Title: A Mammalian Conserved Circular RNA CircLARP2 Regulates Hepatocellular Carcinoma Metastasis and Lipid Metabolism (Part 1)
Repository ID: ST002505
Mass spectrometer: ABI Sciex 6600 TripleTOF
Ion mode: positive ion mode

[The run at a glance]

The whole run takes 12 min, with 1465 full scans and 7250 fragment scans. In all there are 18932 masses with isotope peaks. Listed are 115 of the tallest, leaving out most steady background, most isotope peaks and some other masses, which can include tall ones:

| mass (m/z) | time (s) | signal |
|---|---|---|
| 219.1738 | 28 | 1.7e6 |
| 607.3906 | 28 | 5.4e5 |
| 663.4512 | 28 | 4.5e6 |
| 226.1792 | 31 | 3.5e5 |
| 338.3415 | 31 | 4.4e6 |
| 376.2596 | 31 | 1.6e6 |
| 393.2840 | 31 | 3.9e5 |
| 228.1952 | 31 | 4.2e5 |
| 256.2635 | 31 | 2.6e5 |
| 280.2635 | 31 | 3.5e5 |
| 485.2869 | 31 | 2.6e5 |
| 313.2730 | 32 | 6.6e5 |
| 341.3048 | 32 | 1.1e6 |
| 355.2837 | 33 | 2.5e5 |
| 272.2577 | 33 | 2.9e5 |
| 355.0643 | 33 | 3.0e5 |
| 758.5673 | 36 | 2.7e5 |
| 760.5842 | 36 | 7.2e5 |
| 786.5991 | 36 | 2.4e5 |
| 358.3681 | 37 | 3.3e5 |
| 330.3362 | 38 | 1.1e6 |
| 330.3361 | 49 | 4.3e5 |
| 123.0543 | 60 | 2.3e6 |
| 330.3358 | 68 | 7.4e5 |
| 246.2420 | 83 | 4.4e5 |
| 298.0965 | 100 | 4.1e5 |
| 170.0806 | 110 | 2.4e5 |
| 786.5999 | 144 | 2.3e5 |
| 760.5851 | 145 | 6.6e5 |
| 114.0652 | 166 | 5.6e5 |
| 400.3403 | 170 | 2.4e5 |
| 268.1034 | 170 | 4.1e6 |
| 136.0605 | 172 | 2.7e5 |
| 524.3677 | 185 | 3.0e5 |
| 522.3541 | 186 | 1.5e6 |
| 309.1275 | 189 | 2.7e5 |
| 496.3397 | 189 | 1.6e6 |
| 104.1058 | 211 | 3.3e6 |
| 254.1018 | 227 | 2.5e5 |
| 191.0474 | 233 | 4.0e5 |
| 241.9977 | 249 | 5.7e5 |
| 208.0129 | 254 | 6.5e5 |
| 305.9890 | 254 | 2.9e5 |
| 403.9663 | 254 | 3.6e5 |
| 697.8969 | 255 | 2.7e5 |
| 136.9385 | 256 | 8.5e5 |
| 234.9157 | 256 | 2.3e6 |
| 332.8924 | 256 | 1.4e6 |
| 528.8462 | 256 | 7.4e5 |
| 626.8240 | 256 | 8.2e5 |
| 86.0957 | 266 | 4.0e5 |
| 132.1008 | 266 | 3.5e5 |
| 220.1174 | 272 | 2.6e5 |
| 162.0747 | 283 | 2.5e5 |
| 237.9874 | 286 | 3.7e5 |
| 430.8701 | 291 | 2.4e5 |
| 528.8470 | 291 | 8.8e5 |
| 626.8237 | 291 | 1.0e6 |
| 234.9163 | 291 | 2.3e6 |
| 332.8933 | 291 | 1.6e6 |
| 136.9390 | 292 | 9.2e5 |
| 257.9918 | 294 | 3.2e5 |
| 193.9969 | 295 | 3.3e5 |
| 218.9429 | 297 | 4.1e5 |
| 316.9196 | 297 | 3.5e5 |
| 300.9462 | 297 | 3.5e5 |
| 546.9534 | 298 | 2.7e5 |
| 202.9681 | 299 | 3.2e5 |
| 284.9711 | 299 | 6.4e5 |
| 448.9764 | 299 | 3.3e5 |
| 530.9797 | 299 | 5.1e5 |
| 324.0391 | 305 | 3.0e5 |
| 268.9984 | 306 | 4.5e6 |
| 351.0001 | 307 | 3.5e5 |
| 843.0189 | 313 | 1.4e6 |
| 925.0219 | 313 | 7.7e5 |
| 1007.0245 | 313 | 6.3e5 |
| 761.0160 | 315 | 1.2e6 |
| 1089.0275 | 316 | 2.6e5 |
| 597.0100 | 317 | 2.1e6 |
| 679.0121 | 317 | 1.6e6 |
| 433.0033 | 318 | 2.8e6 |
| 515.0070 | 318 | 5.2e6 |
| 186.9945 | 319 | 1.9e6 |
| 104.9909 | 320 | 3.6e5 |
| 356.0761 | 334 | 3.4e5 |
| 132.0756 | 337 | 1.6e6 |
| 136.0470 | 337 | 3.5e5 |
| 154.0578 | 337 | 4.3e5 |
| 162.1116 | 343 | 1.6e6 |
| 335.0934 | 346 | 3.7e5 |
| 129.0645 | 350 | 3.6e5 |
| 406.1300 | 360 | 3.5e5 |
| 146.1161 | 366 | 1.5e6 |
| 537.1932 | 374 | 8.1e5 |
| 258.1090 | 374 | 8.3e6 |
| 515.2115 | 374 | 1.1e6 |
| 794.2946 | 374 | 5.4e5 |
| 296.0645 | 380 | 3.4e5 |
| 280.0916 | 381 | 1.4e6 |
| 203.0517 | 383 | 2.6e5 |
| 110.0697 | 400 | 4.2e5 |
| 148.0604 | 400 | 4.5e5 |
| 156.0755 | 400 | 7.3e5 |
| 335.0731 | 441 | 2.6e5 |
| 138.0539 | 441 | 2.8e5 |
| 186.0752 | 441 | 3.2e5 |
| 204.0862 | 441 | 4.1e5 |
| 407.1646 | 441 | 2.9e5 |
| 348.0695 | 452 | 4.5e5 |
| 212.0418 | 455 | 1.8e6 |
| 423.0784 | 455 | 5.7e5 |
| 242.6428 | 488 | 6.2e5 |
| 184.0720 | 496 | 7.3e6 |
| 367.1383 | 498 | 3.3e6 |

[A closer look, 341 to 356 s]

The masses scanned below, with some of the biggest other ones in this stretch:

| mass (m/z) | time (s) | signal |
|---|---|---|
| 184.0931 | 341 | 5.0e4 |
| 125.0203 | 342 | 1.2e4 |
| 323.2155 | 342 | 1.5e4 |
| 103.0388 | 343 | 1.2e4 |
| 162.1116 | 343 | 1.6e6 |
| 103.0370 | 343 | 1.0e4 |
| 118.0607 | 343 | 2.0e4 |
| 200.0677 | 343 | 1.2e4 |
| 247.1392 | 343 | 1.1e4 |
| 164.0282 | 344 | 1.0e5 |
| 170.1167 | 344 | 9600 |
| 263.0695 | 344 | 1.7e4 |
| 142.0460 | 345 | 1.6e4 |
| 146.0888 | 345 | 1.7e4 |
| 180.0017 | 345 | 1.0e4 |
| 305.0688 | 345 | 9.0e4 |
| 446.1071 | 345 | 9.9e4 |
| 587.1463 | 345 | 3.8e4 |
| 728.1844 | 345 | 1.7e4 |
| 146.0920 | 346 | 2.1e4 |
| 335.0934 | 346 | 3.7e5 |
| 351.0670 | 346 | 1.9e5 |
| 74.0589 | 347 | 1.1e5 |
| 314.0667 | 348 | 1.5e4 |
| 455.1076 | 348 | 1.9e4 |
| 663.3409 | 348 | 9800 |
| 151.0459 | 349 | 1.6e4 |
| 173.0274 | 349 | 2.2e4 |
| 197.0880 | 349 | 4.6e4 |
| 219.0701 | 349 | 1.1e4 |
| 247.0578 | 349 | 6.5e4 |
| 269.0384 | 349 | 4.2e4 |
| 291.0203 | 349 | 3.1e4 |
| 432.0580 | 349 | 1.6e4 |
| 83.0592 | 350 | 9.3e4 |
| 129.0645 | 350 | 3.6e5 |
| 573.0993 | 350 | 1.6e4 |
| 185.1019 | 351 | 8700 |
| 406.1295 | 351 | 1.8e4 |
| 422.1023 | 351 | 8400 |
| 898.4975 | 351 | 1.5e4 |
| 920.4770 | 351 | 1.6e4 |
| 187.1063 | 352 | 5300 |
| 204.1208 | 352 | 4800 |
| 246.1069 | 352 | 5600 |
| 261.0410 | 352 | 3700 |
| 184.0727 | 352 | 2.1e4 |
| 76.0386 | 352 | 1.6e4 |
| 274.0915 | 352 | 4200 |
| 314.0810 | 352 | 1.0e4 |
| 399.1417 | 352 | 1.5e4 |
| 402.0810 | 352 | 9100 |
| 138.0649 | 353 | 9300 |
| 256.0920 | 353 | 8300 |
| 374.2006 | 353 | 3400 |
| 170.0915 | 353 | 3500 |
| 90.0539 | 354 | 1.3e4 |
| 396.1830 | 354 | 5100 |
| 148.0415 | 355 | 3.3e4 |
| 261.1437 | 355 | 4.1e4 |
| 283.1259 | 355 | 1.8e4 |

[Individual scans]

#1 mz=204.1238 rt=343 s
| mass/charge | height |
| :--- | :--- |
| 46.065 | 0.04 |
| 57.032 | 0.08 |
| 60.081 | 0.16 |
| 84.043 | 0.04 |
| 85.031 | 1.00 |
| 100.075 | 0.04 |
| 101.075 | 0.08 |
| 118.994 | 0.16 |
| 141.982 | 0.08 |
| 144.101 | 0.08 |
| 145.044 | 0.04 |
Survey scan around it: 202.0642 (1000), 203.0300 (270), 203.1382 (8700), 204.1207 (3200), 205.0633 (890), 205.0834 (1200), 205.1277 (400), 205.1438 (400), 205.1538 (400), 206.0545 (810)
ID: Neutral formula C9H17NO4 ([M+H]+); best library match Acetylcarnitine, SMILES CC(=O)OC(CC(=O)[O-])C[N+](C)(C)C. In shorthand, CAR 2:0. Compound class: Lipids and lipid-like molecules > Fatty Acyls.
Annotated peaks: 144.101 = C7H14NO2+ (C2H4O2 lost) | 60.081 = C3H10N+ protonated trimethylamine | 57.032 = C3H5O+

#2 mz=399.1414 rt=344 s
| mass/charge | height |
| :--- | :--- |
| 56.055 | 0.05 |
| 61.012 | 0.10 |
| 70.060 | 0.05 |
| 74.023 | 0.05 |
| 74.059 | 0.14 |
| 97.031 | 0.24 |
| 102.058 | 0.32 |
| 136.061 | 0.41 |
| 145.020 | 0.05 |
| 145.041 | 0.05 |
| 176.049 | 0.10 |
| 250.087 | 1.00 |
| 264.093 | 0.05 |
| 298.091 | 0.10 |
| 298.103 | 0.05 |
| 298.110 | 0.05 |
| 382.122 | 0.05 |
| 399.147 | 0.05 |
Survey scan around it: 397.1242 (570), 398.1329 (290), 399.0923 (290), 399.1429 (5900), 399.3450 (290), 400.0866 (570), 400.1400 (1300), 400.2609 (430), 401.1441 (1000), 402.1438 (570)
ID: Composition C15H23N6O5S+; not identified further. Estimated probability 1.00. Likely class: 5'-deoxyribonucleosides.
Annotated peaks: 399.147 = C15H23N6O5S+ (precursor) | 298.091 = C14H12N5O3+ | 145.041 = C8H5N2O+ | 74.059 = C3H8NO+ | 74.023 = C2H4NO2+

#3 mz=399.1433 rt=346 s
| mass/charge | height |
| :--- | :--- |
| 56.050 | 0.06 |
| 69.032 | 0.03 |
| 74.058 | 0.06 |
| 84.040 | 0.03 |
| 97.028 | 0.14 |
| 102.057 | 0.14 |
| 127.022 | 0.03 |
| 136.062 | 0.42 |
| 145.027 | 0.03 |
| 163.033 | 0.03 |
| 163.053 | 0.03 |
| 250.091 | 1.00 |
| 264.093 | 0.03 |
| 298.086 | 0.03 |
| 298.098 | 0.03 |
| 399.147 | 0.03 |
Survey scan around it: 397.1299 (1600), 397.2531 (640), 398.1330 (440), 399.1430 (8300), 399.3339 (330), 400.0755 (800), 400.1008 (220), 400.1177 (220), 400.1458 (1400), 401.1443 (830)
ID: S-adenosyl-L-methionine, C15H22N6O5S, [M+H]+, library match (level 2). SMILES C[S+](CCC(N)C(=O)[O-])CC1OC(n2cnc3c(N)ncnc32)C(O)C1O A positional isomer or stereoisomer could give the same spectrum. Compound class: 5-deoxyribonucleosides.
Annotated peaks: 399.147 = C15H23N6O5S+ (precursor) | 298.098 = C11H16N5O3S+ | 145.027 = C9H5O2+ | 136.062 = C5H6N5+ protonated adenine | 97.028 = C5H5O2+ | 56.050 = C3H6N+

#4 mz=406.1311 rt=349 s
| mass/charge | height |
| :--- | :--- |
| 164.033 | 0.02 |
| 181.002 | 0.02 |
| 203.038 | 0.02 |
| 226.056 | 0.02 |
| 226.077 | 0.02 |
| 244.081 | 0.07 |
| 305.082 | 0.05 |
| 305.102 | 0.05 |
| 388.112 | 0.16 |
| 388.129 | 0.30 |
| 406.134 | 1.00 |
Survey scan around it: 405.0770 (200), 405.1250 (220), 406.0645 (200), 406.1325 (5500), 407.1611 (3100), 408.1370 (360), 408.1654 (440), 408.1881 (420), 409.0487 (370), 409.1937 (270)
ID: Tentative composition C14H25NNaO11+. A better scan would help confirm this.

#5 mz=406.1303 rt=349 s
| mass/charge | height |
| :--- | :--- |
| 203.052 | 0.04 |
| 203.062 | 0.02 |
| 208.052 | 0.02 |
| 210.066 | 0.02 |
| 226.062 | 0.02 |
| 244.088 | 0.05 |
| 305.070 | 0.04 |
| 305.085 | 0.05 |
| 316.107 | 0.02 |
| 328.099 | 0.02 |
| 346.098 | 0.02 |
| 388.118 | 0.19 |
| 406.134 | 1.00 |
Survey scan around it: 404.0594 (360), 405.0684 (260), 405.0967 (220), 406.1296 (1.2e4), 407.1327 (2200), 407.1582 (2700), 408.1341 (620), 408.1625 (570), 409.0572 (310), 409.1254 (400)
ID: [M+Na]+ of C14H25NO11; probably Gal.beta.1-4GlcNAc, CC(=O)NC1C(O)OC(CO)C(OC2OC(CO)C(O)C(O)C2O)C1O or a near isomer. Estimated probability 0.88.
Annotated peaks: 406.134 = C14H25NNaO11+ (precursor) | 388.118 = C14H23NNaO10+ (H2O lost) | 328.099 = C12H19NNaO8+ (C2H6O3 lost) | 203.052 = C6H12NaO6+
Ranked candidates for C14H25NO11 [M+Na]+: Gal.beta.1-4GlcNAc, CC(=O)NC1C(O)OC(CO)C(OC2OC(CO)C(O)C(O)C2O)C1O 48% | beta-Galp-(1->6)-GlcNAcp, CC(=O)NC1C(O)OC(COC2OC(CO)C(O)C(O)C2O)C(O)C1O 9% | CC(=O)NC1C(O)OC(CO)C(OC2(CO)OC(CO)C(O)C2O)C1O 7% | Glycan Lacto-N-biose, CC(=O)NC1C(O)OC(CO)C(O)C1OC1OC(CO)C(O)C(O)C1O 6% | beta-Galf-(1->4)-GlcpNAc, CC(=O)NC1C(O)OC(CO)C(OC2OC(C(O)CO)C(O)C2O)C1O 5% | other 25%

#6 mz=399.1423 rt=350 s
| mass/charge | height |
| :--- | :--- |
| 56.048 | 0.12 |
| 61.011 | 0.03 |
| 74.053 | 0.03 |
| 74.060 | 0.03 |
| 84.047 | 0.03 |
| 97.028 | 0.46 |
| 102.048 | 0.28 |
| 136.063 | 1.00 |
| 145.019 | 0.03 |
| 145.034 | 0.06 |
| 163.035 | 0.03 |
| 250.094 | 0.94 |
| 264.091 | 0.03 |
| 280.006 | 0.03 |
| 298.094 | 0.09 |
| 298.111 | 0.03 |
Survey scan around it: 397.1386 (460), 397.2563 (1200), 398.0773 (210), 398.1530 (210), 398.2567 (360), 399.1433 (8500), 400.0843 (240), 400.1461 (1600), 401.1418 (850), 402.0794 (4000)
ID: [M]+ of C15H23N6O5S. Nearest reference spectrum S-adenosyl-L-methionine, C[S+](CCC(N)C(=O)O)CC1OC(n2cnc3c(N)ncnc32)C(O)C1O; the fit is partial, so an isomer is as likely. Compound class: 5-deoxyribonucleosides.
Annotated peaks: 250.094 = C10H12N5O3+ | 136.063 = C5H6N5+ | 97.028 = C5H5O2+ | 74.060 = C3H8NO+ | 61.011 = C2H5S+

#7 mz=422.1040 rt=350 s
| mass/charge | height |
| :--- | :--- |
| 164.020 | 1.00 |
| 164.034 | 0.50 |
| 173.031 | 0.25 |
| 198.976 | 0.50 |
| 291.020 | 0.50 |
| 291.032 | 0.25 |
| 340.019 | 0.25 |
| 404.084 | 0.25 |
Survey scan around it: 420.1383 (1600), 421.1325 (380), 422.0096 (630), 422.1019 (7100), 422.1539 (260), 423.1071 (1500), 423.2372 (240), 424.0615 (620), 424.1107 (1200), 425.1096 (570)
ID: Elutes with scan 5, and the two masses fit one molecule, C14H25NO11, as [M+Na]+ there and [M+K]+ here. Going by this scan only: [M+K]+ of C14H25NO11; a weak lead is Glycan Lacto-N-biose, CC(=O)NC1C(O)OC(CO)C(O)C1OC1OC(CO)C(O)C(O)C1O or something close to it. Another ion of the same compound would help confirm this. Estimated probability 0.67.
Annotated peaks: 164.034 = C8H6NO3+ | 164.020 = C4H6NO6+

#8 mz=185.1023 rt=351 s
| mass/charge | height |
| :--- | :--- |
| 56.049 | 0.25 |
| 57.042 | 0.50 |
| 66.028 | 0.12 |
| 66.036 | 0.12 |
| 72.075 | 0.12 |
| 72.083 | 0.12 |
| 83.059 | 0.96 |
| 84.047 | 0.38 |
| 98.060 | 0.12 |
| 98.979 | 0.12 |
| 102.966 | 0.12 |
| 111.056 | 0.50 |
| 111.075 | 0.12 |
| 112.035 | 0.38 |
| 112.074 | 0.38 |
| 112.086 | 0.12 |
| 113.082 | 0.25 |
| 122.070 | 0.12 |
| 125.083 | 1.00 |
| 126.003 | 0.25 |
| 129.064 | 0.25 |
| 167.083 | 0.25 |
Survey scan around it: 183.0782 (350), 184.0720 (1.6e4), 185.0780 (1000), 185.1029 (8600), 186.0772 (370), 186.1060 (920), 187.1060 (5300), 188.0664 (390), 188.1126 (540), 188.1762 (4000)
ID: Fragments with one fitting formula: 111.056 C5H7N2O+, 56.049 C3H6N+.

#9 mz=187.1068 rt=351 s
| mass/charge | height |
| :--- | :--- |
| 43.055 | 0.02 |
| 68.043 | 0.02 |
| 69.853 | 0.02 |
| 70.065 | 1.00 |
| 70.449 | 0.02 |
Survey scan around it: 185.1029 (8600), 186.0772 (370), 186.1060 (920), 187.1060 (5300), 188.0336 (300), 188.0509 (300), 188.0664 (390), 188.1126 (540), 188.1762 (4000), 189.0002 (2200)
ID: Ion C8H15N2O3+, likely [M+H]+ of C8H14N2O3; structure open. Estimated probability 0.75. Likely class: Carboxylic acids and derivatives.
Annotated peaks: 70.065 = C4H8N+
Ranked candidates for C8H14N2O3 [M+H]+: Alanyl-proline, CC(N)C(=O)N1CCCC1C(=O)O 10% | Methyl prolylglycinate, COC(=O)CNC(=O)C1CCCN1 5% | other 85%

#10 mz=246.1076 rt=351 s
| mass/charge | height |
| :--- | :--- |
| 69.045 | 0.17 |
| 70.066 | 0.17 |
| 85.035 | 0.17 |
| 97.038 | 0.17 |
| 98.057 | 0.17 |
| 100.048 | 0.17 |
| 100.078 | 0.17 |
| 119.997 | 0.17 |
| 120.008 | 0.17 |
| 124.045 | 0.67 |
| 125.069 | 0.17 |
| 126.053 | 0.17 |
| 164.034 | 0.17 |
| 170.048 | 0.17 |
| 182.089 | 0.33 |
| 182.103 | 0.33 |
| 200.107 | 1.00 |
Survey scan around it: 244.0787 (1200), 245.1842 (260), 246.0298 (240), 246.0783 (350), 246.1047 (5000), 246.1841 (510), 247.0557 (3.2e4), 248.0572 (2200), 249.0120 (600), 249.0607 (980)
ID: Fragments with one fitting formula: 70.066 C4H8N+, 69.045 C3H5N2+. Often a marker: 70.066 (proline immonium); isomers are possible.

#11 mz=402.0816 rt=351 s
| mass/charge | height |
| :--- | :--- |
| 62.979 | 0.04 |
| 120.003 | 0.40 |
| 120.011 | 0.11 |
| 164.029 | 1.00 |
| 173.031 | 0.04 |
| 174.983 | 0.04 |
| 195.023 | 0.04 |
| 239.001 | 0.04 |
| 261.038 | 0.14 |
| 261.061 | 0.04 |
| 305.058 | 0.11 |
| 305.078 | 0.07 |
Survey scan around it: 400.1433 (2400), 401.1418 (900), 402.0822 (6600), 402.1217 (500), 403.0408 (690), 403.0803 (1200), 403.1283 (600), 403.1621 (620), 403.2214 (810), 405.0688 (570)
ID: No annotation.

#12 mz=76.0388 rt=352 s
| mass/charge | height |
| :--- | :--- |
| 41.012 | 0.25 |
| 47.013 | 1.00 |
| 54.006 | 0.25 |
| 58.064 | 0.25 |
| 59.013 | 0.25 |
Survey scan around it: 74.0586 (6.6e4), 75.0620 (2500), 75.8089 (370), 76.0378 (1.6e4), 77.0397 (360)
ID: Composition C2H6NO2+; not identified further. Estimated probability 0.99. Likely class: Carboxylic acids and derivatives.
Annotated peaks: 59.013 = C2H3O2+ (NH3 lost) | 47.013 = CH3O2+ (CH3N lost)

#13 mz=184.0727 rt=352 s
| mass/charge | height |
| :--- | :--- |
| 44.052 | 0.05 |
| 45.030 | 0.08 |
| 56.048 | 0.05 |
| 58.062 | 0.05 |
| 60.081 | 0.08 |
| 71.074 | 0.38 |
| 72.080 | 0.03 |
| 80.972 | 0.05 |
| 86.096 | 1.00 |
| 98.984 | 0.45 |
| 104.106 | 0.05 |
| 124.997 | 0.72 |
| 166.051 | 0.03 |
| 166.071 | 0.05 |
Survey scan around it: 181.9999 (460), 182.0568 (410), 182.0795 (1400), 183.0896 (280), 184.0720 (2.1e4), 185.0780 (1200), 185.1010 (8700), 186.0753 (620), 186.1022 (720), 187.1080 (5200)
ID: Composition C5H15NO4P+; not identified further. Estimated probability 1.00.
Annotated peaks: 104.106 = C5H14NO+ (HPO3 lost) | 98.984 = H4O4P+ (C5H11N lost) | 86.096 = C5H12N+ (H3PO4 lost) | 80.972 = H2O3P+ | 60.081 = C3H10N+

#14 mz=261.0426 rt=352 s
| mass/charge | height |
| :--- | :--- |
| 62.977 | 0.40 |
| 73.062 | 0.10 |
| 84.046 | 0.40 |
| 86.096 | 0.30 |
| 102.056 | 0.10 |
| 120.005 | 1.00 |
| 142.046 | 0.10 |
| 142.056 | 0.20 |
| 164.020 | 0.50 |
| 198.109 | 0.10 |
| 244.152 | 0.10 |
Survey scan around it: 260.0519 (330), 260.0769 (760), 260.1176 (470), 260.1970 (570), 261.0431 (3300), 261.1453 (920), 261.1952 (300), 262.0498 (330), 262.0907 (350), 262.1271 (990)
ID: Unknown.

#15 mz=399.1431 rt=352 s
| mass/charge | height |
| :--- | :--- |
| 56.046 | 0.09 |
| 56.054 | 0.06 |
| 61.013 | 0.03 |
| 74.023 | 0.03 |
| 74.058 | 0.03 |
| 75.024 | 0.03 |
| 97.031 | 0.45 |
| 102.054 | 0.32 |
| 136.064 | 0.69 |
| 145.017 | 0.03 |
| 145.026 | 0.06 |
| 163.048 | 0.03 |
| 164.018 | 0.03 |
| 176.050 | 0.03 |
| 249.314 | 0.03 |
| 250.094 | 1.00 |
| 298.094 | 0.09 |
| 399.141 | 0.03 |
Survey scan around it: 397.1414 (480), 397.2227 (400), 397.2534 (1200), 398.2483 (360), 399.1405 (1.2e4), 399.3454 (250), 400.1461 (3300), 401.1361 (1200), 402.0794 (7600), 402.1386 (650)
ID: Putatively S-adenosyl-L-methionine (C15H22N6O5S, [M+H]+): O1C(C[S+](C)CCC(N)C(=O)[O-])C(O)C(O)C1n1cnc2c(N)ncnc21. Belongs to Nucleosides, nucleotides, and analogues > 5-deoxyribonucleosides.
Annotated peaks: 399.141 = C15H23N6O5S+ (precursor) | 250.094 = C10H12N5O3+ (piece *CC1OC(n2cnc3c(N)ncnc32)C(O)C1O) | 102.054 = C4H8NO2+

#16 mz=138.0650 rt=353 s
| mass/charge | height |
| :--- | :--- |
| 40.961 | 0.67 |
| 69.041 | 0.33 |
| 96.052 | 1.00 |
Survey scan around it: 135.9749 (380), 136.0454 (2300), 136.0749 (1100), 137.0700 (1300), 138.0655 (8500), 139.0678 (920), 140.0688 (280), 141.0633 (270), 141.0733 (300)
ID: Tentative composition C6H8N3O+. Another ion of the same compound would help confirm this. Much of the strong signal is not assigned to this ion.

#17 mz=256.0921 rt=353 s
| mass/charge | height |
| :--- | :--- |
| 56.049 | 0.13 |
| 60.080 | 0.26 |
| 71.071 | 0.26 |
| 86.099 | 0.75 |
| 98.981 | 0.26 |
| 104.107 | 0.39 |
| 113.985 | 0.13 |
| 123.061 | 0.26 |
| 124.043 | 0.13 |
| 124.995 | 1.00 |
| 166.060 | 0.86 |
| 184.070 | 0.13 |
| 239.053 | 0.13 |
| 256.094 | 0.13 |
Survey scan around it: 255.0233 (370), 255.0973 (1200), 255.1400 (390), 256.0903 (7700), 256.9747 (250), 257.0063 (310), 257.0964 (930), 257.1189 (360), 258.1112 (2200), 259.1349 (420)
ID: Tentative composition C8H19NO6P+. A better scan would help confirm this.

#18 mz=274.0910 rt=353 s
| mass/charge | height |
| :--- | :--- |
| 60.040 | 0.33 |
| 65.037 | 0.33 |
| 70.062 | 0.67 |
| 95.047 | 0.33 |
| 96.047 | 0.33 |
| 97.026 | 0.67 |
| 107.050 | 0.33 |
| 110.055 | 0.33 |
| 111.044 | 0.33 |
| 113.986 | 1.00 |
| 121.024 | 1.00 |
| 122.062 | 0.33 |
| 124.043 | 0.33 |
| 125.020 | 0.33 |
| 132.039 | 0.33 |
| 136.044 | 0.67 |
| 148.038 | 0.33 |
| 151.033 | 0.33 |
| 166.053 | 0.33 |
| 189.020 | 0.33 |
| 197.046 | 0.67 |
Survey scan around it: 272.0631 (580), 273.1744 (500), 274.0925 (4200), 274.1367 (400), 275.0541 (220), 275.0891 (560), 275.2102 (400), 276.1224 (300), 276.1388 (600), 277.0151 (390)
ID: Tentative composition C11H16NO7+. Much of the strong signal is not assigned to this ion.

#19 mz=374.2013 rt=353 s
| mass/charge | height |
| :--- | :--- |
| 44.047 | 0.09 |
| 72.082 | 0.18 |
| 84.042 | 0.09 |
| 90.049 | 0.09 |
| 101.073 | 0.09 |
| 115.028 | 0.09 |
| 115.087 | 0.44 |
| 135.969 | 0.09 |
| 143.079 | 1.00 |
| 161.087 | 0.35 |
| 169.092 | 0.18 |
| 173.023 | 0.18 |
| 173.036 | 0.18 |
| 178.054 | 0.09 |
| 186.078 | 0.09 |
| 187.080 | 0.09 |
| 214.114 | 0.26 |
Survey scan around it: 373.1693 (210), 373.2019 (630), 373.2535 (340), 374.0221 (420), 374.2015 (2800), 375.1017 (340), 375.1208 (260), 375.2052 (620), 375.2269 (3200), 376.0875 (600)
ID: [M+H]+ of C15H27N5O6; a weak lead is CC(N)C(=O)NC(C)C(=O)NC(C)C(=O)NC(C)C(=O)NC(C)C(=O)O or something close to it. Estimated probability 0.57.
Annotated peaks: 186.078 = C9H8N5+ | 115.087 = C5H11N2O+ | 72.082 = C4H10N+

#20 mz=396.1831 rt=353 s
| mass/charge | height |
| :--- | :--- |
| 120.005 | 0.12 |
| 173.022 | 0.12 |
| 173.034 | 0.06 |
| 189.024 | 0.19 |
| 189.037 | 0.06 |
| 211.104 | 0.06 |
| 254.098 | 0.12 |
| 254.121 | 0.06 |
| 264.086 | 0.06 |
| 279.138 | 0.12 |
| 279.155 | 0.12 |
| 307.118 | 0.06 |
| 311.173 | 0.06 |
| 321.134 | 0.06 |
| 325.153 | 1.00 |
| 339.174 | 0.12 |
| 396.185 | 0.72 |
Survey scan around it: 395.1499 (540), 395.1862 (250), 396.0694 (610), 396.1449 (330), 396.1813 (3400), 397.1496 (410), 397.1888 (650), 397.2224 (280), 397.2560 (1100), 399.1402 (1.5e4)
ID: Comes out with scan 19, and together they fit one molecule, C15H27N5O6, as [M+H]+ there and [M+Na]+ here. [M+Na]+ of C15H27N5O6; a weak lead is CC(N)C(=O)NC(C)C(=O)NC(C)C(=O)NC(C)C(=O)NC(C)C(=O)O or something close to it. Another ion of the same compound would help confirm this. Estimated probability 0.56.
Annotated peaks: 396.185 = C15H27N5NaO6+ (precursor) | 325.153 = C14H21N4O5+ | 311.173 = C14H23N4O4+ (CH4NNaO2 lost) | 254.121 = C8H17N5NaO3+ | 254.098 = C10H17NNaO5+

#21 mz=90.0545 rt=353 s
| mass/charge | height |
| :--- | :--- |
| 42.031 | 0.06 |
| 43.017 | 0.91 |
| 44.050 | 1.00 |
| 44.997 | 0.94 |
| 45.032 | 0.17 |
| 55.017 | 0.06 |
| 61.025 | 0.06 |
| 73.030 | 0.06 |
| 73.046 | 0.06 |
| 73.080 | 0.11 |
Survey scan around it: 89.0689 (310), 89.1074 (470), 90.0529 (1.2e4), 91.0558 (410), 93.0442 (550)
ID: Composition C3H8NO2+; not identified further. Estimated probability 1.00. Likely class: Carboxylic acids and derivatives.
Annotated peaks: 55.017 = C3H3O+ (H2O + NH3 lost) | 45.032 = C2H5O+ (CH3NO lost) | 44.997 = CHO2+ (C2H7N lost) | 44.050 = C2H6N+ (CH2O2 lost) | 43.017 = C2H3O+ (CH5NO lost)

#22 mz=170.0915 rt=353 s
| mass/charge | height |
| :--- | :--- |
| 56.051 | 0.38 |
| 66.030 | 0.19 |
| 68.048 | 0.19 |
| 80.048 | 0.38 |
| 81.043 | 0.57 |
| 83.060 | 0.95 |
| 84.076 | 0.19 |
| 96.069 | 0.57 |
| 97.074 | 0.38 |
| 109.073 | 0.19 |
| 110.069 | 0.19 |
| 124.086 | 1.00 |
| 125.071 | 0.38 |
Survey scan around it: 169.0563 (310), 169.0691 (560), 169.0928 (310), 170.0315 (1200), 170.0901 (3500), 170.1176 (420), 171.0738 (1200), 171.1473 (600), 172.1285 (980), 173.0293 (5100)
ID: Likely 1-Methyl-L-histidine, Cn1cnc(CC(N)C(=O)O)c1 (C7H11N3O2, [M+H]+). Estimated probability 0.85. Likely class: Carboxylic acids and derivatives.
Annotated peaks: 125.071 = C6H9N2O+ (CH3NO lost) | 124.086 = C6H10N3+ (CH2O2 lost) | 83.060 = C4H7N2+ (piece *c1cn(C)cn1) | 80.048 = C5H6N+ (C2H6N2O2 lost) | 68.048 = C4H6N+ | 56.051 = C3H6N+
Ranked candidates for C7H11N3O2 [M+H]+: 1-Methyl-L-histidine, Cn1cnc(CC(N)C(=O)O)c1 85% | other 15%

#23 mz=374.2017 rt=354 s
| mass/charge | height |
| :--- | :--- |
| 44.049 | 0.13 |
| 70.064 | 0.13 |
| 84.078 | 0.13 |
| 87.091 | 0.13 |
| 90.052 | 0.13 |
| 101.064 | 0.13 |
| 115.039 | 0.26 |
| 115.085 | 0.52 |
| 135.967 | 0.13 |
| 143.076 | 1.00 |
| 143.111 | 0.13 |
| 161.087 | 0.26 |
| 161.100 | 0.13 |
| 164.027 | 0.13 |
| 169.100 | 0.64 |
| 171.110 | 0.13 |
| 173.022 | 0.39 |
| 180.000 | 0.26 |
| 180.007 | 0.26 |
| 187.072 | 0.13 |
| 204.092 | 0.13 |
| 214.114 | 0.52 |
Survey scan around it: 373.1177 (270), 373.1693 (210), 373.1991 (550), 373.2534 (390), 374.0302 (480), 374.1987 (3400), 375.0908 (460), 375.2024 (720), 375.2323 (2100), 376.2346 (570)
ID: Tentative composition C15H28N5O6+. A better scan would help confirm this. Estimated probability 0.86.
Annotated peaks: 187.072 = C7H11N2O4+ | 115.085 = C5H11N2O+ | 115.039 = C5H7O3+ | 87.091 = C4H11N2+ | 70.064 = C4H8N+ | 44.049 = C2H6N+

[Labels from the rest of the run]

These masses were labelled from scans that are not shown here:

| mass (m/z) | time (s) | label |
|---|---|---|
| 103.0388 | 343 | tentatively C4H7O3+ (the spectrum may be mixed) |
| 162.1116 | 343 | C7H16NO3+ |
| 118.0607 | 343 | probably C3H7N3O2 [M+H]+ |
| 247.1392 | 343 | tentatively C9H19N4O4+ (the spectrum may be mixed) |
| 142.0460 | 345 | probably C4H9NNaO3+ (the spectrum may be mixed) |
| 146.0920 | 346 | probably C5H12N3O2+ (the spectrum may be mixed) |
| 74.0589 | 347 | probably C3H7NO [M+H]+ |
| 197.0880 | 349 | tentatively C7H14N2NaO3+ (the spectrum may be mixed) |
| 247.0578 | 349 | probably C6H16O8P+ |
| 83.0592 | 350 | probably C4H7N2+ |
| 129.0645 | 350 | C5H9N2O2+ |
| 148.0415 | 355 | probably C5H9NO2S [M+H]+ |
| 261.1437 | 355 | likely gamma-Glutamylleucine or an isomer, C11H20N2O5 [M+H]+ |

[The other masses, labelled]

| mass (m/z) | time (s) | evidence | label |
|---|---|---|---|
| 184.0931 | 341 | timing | probably [M+Na]+ of the molecule that gives 162.1116 (C7H15NO3) |
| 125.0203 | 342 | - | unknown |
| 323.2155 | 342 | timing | probably [2M+H]+ of the molecule that gives 162.1116 (C7H15NO3) |
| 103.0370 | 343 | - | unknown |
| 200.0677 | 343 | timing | probably [M+K]+ of the molecule that gives 162.1116 (C7H15NO3) |
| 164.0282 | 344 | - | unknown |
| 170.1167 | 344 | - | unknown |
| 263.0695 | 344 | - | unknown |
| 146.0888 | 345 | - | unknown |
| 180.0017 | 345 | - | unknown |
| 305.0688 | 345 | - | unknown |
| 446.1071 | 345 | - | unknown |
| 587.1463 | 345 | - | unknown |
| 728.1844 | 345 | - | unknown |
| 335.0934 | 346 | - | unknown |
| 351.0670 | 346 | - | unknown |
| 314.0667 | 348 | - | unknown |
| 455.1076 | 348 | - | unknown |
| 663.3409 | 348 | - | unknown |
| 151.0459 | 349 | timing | probably [M+Na]+ of the molecule that gives 129.0645 (C5H8N2O2) |
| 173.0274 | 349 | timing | probably [M+2Na-H]+ of the molecule that gives 129.0645 (C5H8N2O2) |
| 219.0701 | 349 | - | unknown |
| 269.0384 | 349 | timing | probably [M+Na]+ of the molecule that gives 247.0578 (C6H15O8P) |
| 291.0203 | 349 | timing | probably [M+2Na-H]+ of the molecule that gives 247.0578 (C6H15O8P) |
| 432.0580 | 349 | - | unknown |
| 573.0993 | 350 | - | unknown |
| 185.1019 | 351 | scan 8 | unknown |
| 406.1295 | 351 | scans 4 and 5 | likely Gal.beta.1-4GlcNAc or an isomer, C14H25NO11 [M+Na]+ |
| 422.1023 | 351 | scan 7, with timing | tentatively Glycan Lacto-N-biose or an isomer, C14H25NO11 [M+K]+, though it may just be [M+K]+ of the molecule that gives 406.1295 (likely Gal.beta.1-4GlcNAc or an isomer) |
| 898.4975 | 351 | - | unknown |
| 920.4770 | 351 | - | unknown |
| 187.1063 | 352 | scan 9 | probably C8H14N2O3 [M+H]+ |
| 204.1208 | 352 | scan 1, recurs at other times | putatively Acetylcarnitine, C9H17NO4 [M+H]+ (perhaps background, or a peak's tail) |
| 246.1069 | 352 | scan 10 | unknown |
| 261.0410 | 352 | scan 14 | unknown |
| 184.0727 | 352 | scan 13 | C5H15NO4P+ |
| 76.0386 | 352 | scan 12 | C2H6NO2+ |
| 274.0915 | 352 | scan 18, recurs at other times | tentatively C11H16NO7+ (the spectrum may be mixed) (perhaps background, or a peak's tail) |
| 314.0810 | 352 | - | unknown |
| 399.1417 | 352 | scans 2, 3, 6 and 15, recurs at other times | putatively S-adenosyl-L-methionine, C15H22N6O5S [M+H]+ (perhaps background, or a peak's tail) |
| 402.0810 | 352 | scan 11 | unknown |
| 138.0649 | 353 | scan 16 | tentatively C6H8N3O+ (the spectrum may be mixed) |
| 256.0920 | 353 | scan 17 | tentatively C8H19NO6P+ |
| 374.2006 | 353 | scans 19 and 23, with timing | probably [M+H]+ of the molecule that gives 396.1830 (C15H27N5O6) |
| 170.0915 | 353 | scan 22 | likely 1-Methyl-L-histidine, C7H11N3O2 [M+H]+ |
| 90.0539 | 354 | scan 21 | C3H8NO2+ |
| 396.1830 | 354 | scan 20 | tentatively CC(N)C(=O)NC(C)C(=O)NC(C)C(=O)NC(C)C(=O)NC(C)C(=O)O or an isomer, C15H27N5O6 [M+Na]+ |
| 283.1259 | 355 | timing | probably [M+Na]+ of the molecule that gives 261.1437 (likely gamma-Glutamylleucine or an isomer) |

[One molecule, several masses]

- At 343 s, 4 masses probably come from one molecule, C7H15NO3: 162.1116 [M+H]+, 184.0931 [M+Na]+, 200.0677 [M+K]+ and 323.2155 [2M+H]+.
- At 349 s, 3 masses probably come from one molecule, C6H15O8P: 247.0578 [M+H]+, 269.0384 [M+Na]+ and 291.0203 [M+2Na-H]+.
- At 350 s, 3 masses probably come from one molecule, C5H8N2O2: 129.0645 [M+H]+, 151.0459 [M+Na]+ and 173.0274 [M+2Na-H]+.
- At 354 s, 2 masses probably come from one molecule, tentatively CC(N)C(=O)NC(C)C(=O)NC(C)C(=O)NC(C)C(=O)NC(C)C(=O)O or an isomer (C15H27N5O6): 396.1830 [M+Na]+ and 374.2006 [M+H]+.
- At 355 s, 2 masses probably come from one molecule, likely gamma-Glutamylleucine or an isomer (C11H20N2O5): 261.1437 [M+H]+ and 283.1259 [M+Na]+.